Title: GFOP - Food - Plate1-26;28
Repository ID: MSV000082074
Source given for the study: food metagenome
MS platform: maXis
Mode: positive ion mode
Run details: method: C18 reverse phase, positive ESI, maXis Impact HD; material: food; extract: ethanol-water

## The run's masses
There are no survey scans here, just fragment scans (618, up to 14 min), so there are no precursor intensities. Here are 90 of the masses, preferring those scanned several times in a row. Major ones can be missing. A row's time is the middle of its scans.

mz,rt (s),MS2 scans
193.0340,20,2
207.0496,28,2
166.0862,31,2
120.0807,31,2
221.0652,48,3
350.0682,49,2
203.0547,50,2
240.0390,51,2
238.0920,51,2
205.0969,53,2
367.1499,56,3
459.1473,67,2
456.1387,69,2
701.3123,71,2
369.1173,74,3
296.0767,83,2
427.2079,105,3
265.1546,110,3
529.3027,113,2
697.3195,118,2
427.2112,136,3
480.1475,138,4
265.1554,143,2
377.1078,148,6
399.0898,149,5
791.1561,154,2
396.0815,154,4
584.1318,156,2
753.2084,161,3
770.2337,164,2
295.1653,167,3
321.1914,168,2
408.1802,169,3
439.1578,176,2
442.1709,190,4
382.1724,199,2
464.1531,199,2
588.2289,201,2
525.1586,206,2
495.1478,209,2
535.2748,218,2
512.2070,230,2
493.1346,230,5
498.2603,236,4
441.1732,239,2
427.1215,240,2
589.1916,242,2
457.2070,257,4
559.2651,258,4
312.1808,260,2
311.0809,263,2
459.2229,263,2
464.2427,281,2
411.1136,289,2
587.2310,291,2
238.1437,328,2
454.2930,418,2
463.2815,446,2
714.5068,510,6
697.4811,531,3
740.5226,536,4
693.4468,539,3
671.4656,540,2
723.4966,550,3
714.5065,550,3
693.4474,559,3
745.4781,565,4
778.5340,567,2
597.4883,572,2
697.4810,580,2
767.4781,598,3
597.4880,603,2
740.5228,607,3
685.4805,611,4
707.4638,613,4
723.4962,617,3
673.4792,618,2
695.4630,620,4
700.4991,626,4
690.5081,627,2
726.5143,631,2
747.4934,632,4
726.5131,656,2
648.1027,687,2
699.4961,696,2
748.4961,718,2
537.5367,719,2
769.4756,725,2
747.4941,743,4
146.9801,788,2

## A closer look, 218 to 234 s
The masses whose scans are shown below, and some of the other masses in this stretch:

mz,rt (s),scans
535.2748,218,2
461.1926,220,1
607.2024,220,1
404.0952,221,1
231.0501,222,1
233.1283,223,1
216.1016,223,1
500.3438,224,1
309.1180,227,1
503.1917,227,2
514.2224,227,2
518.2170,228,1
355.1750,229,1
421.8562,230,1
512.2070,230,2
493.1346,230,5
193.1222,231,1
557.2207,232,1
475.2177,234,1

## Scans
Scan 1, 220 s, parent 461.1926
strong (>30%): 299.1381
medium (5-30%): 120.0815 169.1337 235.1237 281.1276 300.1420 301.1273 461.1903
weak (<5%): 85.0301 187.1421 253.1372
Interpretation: Precursor loses C6H10O5 to 299.1381. By mass alone: 169.1337 C9H17N2O+.

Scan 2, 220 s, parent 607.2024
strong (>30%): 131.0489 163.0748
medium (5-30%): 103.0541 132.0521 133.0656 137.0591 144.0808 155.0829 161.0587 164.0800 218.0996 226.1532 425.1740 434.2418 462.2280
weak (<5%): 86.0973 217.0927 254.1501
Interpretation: By mass alone: 144.0808 C10H10N+, 103.0541 C8H7+.

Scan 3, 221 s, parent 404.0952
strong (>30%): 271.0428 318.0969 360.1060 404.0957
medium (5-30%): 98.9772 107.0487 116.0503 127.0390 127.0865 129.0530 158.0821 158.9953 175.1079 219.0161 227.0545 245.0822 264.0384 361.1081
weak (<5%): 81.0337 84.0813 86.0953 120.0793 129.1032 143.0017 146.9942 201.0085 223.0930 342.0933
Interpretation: Precursor loses CO2 to 360.1060. By mass alone: 127.0865 C6H11N2O+, 127.0390 C6H7O3+, 84.0813 C5H10N+, 81.0337 C5H5O+.

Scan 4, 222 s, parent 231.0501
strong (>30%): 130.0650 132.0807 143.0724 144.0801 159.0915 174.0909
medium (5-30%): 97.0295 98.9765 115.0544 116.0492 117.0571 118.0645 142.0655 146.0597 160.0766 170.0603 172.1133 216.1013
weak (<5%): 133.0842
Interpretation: Tentative composition C9H11O7+. This spectrum alone may not be enough to confirm it. Much of the strong signal is not assigned to this ion.

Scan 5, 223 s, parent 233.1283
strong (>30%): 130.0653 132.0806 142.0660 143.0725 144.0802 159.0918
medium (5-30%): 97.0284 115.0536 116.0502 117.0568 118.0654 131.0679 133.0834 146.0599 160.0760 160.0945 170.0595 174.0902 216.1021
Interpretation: [M+H]+ of Tryptophan ethyl ester (C13H16N2O2); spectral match. CCOC(=O)C(N)Cc1c[nH]c2ccccc12. (Organic acids and derivatives / Carboxylic acids and derivatives).
Peaks: m/z 115.0536 C9H7+; m/z 117.0568 C8H7N+•; m/z 118.0654 C8H8N+; m/z 130.0653 C9H8N+ indolylmethyl (quinolinium); m/z 132.0806 C9H10N+; m/z 143.0725 C10H9N+•; m/z 144.0802 C10H10N+; m/z 146.0599 C9H8NO+; m/z 159.0918 C10H11N2+ tryptophan immonium; m/z 160.0760 C10H10NO+; m/z 170.0595 C11H8NO+; m/z 174.0902 C11H12NO+; m/z 216.1021 C13H14NO2+

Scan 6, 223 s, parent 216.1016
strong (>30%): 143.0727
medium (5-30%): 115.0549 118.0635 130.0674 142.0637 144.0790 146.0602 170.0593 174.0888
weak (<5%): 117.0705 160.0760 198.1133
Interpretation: Appears at about the same time as scan 5, and the two masses fit one molecule, C13H16N2O2, as [M+H]+ there and [M+H-NH3]+ here. That would make the ion C13H14NO2+.
Peaks: m/z 115.0549 C9H7+; m/z 117.0705 C9H9+; m/z 143.0727 C10H9N+•; m/z 146.0602 C9H8NO+; m/z 160.0760 C10H10NO+; m/z 170.0593 C11H8NO+

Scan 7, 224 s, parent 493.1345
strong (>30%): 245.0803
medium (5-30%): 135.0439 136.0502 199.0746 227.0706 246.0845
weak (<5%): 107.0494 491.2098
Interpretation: Tentative composition C23H25O12+. Confidence 0.89.
Peaks: m/z 107.0494 C7H7O+; m/z 135.0439 C8H7O2+; m/z 199.0746 C13H11O2+; m/z 227.0706 C14H11O3+; m/z 245.0803 C14H13O4+

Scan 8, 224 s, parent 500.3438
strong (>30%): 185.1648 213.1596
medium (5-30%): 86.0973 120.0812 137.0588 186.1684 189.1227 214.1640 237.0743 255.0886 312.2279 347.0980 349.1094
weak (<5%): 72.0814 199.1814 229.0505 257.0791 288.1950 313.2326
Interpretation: C24H46N5O6+; most likely C24H45N5O6 as [M+H]+. No structure assigned. Confidence 0.94.
Candidates for C24H45N5O6 [M+H]+, with the chance of each: CC(C)CC(N)C(=O)NC(C(=O)NC(C(=O)NC(CC(C)C)C(=O)NCC(=O)O)C(C)C)C(C)C (in silico) (0.06); CCC(C)C(NC(=O)C(N)C(C)C)C(=O)NC(C(=O)NC(C(=O)NCC(=O)O)C(C)CC)C(C)C (0.04); something else (0.90)
Peaks: m/z 72.0814 C4H10N+; m/z 120.0812 C8H10N+; m/z 137.0588 C8H9O2+; m/z 185.1648 C10H21N2O+; m/z 189.1227 C8H17N2O3+; m/z 213.1596 C11H21N2O2+; m/z 237.0743 C10H11N3O4+•; m/z 312.2279 C16H30N3O3+

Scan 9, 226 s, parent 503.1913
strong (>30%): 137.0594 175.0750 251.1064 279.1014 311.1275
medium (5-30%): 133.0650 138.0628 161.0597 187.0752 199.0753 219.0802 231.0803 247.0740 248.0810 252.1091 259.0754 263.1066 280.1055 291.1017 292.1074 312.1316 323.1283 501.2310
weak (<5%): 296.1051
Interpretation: Level 2: Dehydrodiconiferyl alcohol 4-O-beta-D-glucopyranoside | C26H32O11 | [M+H-H2O]+ | O1C(CO)C(O)C(O)C(O)C1Oc1ccc(C2Oc3c(OC)cc(C=CCO)cc3C2CO)cc1OC Regioisomers cannot be ruled out by MS2. Belongs to Phenylpropanoids and polyketides / 2-arylbenzofuran flavonoids.
Peaks: m/z 133.0650 C9H9O+; m/z 137.0594 C8H9O2+; m/z 161.0597 C10H9O2+; m/z 175.0750 C11H11O2+; m/z 187.0752 C12H11O2+; m/z 199.0753 C13H11O2+; m/z 219.0802 C16H11O+; m/z 231.0803 C17H11O+; m/z 247.0740 C17H11O2+; m/z 251.1064 C17H15O2+; m/z 259.0754 C18H11O2+; m/z 263.1066 C18H15O2+; m/z 279.1014 C18H15O3+; m/z 291.1017 C19H15O3+; m/z 311.1275 C19H19O4+; m/z 323.1283 C20H19O4+

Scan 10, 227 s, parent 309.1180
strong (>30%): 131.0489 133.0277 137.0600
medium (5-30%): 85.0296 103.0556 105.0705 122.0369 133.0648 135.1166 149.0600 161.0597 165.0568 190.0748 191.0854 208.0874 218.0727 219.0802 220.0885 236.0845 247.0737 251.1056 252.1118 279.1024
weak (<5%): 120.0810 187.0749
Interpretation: Not annotated.

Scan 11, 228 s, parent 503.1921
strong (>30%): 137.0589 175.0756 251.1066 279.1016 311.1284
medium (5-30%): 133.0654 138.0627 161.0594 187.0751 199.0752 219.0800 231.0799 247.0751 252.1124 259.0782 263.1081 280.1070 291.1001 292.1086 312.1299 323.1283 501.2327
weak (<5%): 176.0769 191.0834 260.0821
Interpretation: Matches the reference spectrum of Dehydrodiconiferyl alcohol 4-O-beta-D-glucopyranoside. Formula C26H32O11, ion [M+H-H2O]+, structure COc1cc(C2Oc3c(OC)cc(C=CCO)cc3C2CO)ccc1OC1OC(CO)C(O)C(O)C1O. No standard was run, so an isomer is possible. Belongs to Phenylpropanoids and polyketides > 2-arylbenzofuran flavonoids.
Peaks: m/z 133.0654 C9H9O+; m/z 137.0589 C8H9O2+; m/z 161.0594 C10H9O2+; m/z 175.0756 C11H11O2+; m/z 187.0751 C12H11O2+; m/z 199.0752 C13H11O2+; m/z 219.0800 C16H11O+; m/z 231.0799 C17H11O+; m/z 247.0751 C17H11O2+; m/z 251.1066 C17H15O2+; m/z 279.1016 C18H15O3+; m/z 291.1001 C19H15O3+; m/z 292.1086 C19H16O3+•; m/z 311.1284 C19H19O4+; m/z 323.1283 C20H19O4+

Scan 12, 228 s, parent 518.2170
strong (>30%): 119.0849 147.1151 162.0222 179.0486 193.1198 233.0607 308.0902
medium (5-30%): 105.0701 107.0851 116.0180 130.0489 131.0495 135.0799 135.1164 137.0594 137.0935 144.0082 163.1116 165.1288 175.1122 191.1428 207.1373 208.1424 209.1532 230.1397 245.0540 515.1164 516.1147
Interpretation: C22H36N3O9S+; most likely C22H35N3O9S as [M+H]+. No structure assigned. Confidence 0.80. Likely class: Carboxylic acids and derivatives.
Peaks: m/z 105.0701 C8H9+; m/z 107.0851 C8H11+; m/z 119.0849 C9H11+; m/z 130.0489 C5H8NO3+; m/z 131.0495 C9H7O+; m/z 135.0799 C9H11O+; m/z 135.1164 C10H15+; m/z 137.0594 C8H9O2+; m/z 162.0222 C5H8NO3S+; m/z 163.1116 C11H15O+; m/z 175.1122 C12H15O+; m/z 191.1428 C13H19O+; m/z 193.1198 C10H15N3O+•; m/z 207.1373 C13H19O2+; m/z 209.1532 C13H21O2+; m/z 233.0607 C4H13N2O9+; m/z 308.0902 C10H18N3O6S+

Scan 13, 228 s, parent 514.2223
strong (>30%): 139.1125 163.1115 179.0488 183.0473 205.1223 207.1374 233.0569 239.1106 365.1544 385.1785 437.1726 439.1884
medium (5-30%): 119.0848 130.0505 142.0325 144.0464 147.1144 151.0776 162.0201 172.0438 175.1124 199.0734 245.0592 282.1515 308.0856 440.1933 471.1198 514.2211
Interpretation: C23H36N3O8S+; most likely C23H35N3O8S as [M+H]+. No structure assigned. Confidence 0.77.
Peaks: m/z 119.0848 C9H11+; m/z 130.0505 C5H8NO3+; m/z 139.1125 C9H15O+; m/z 142.0325 C6H8NOS+; m/z 163.1115 C11H15O+; m/z 175.1124 C12H15O+; m/z 183.0473 C9H11O2S+; m/z 199.0734 C11H9N3O+•; m/z 205.1223 C13H17O2+; m/z 207.1374 C13H19O2+; m/z 239.1106 C13H19O2S+; m/z 282.1515 C15H24NO2S+; m/z 365.1544 C21H23N3OS+•; m/z 385.1785 C18H29N2O5S+; m/z 437.1726 C21H29N2O6S+; m/z 439.1884 C21H31N2O6S+; m/z 514.2211 C23H36N3O8S+ precursor

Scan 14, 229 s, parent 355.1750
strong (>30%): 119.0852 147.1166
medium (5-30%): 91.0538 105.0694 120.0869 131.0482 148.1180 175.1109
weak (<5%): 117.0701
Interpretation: Precursor loses C6H12O6 to 175.1109. By mass alone: 147.1166 C11H15+, 119.0852 C9H11+, 105.0694 C8H9+, 91.0538 C7H7+.

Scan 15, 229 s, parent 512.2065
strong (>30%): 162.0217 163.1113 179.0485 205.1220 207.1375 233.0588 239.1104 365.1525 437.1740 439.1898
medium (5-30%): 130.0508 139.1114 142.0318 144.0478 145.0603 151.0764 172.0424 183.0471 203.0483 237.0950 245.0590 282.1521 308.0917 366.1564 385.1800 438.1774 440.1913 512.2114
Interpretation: C23H34N3O8S+; most likely C23H33N3O8S as [M+H]+. No structure assigned. Confidence 0.72. Likely class: Carboxylic acids and derivatives.
Candidates for C23H33N3O8S [M+H]+, with the chance of each: CCCC(SCC(NC(=O)CCC(N)C(=O)O)C(=O)NCC(=O)O)C1(C)OC(=O)C2=C1CCC=C2 (0.15); CC(C)(C)c1ccc(C(CC(=O)O)SCC(NC(=O)CCC(N)C(=O)O)C(=O)NCC(=O)O)cc1 (in silico) (0.05); something else (0.80)
Peaks: m/z 139.1114 C9H15O+; m/z 142.0318 C6H8NOS+; m/z 144.0478 C6H10NOS+; m/z 145.0603 C5H9N2O3+; m/z 162.0217 C5H8NO3S+; m/z 163.1113 C11H15O+; m/z 172.0424 C7H10NO2S+; m/z 183.0471 C9H11O2S+; m/z 205.1220 C13H17O2+; m/z 207.1375 C13H19O2+; m/z 239.1104 C13H19O2S+; m/z 282.1521 C15H24NO2S+; m/z 308.0917 C10H18N3O6S+; m/z 365.1525 C18H25N2O4S+; m/z 385.1800 C18H29N2O5S+; m/z 437.1740 C21H29N2O6S+; m/z 439.1898 C21H31N2O6S+; m/z 512.2114 C23H34N3O8S+ precursor

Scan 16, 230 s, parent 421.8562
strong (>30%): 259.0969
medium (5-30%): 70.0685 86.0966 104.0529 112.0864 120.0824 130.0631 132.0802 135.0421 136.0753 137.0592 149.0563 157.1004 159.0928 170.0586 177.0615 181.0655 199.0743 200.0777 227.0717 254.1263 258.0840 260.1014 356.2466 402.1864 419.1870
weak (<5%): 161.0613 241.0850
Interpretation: By mass alone: 157.1004 C12H13+, 132.0802 C9H10N+, 112.0864 C5H10N3+, 86.0966 C5H12N+.

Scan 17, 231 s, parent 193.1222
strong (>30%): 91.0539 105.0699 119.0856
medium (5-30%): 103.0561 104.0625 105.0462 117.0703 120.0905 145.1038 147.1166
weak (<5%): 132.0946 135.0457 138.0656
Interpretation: Composition C12H17O2+; not identified further. Confidence 1.00.
Peaks: m/z 91.0539 C7H7+; m/z 105.0699 C8H9+; m/z 117.0703 C9H9+; m/z 119.0856 C9H11+; m/z 147.1166 C11H15+

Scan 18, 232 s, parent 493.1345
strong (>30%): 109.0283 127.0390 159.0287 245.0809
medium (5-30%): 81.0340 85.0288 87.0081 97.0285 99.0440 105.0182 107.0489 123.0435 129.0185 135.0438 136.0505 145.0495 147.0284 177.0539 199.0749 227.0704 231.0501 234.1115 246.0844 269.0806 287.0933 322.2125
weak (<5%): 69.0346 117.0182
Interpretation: Composition C23H25O12+; not identified further. Confidence 1.00. Likely class: Stilbenes.
Peaks: m/z 81.0340 C5H5O+; m/z 85.0288 C4H5O2+; m/z 87.0081 C3H3O3+; m/z 97.0285 C5H5O2+; m/z 99.0440 C5H7O2+; m/z 105.0182 C3H5O4+; m/z 107.0489 C7H7O+; m/z 109.0283 C6H5O2+; m/z 117.0182 C4H5O4+; m/z 123.0435 C7H7O2+; m/z 127.0390 C6H7O3+; m/z 129.0185 C5H5O4+; m/z 135.0438 C8H7O2+; m/z 145.0495 C6H9O4+; m/z 147.0284 C5H7O5+; m/z 159.0287 C6H7O5+; m/z 177.0539 C10H9O3+; m/z 199.0749 C13H11O2+; m/z 227.0704 C14H11O3+; m/z 231.0501 C9H11O7+; m/z 245.0809 C14H13O4+; m/z 269.0806 C16H13O4+

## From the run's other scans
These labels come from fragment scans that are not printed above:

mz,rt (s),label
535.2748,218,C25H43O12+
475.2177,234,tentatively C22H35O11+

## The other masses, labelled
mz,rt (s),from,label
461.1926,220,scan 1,unassigned
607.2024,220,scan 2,unassigned
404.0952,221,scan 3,unassigned
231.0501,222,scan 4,tentatively C9H11O7+ (the spectrum may be mixed)
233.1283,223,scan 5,"putatively Tryptophan ethyl ester, C13H16N2O2 [M+H]+"
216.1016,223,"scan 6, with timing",probably [M+H-NH3]+ of the molecule that gives 233.1283 (putatively Tryptophan ethyl ester)
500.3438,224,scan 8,probably C24H45N5O6 [M+H]+
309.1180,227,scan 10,unassigned
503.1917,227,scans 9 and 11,"putatively Dehydrodiconiferyl alcohol 4-O-beta-D-glucopyranoside or an isomer, C26H32O11 [M+H-H2O]+"
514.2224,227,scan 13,probably C23H35N3O8S [M+H]+
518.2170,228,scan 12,probably C22H35N3O9S [M+H]+
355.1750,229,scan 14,unassigned
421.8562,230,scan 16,unassigned
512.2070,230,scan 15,probably C23H33N3O8S [M+H]+
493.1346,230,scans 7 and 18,tentatively C23H25O12+
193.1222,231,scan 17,C12H17O2+
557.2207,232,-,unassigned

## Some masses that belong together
- At 223 s, 2 masses probably come from one molecule, putatively Tryptophan ethyl ester (C13H16N2O2): 233.1283 [M+H]+ and 216.1016 [M+H-NH3]+.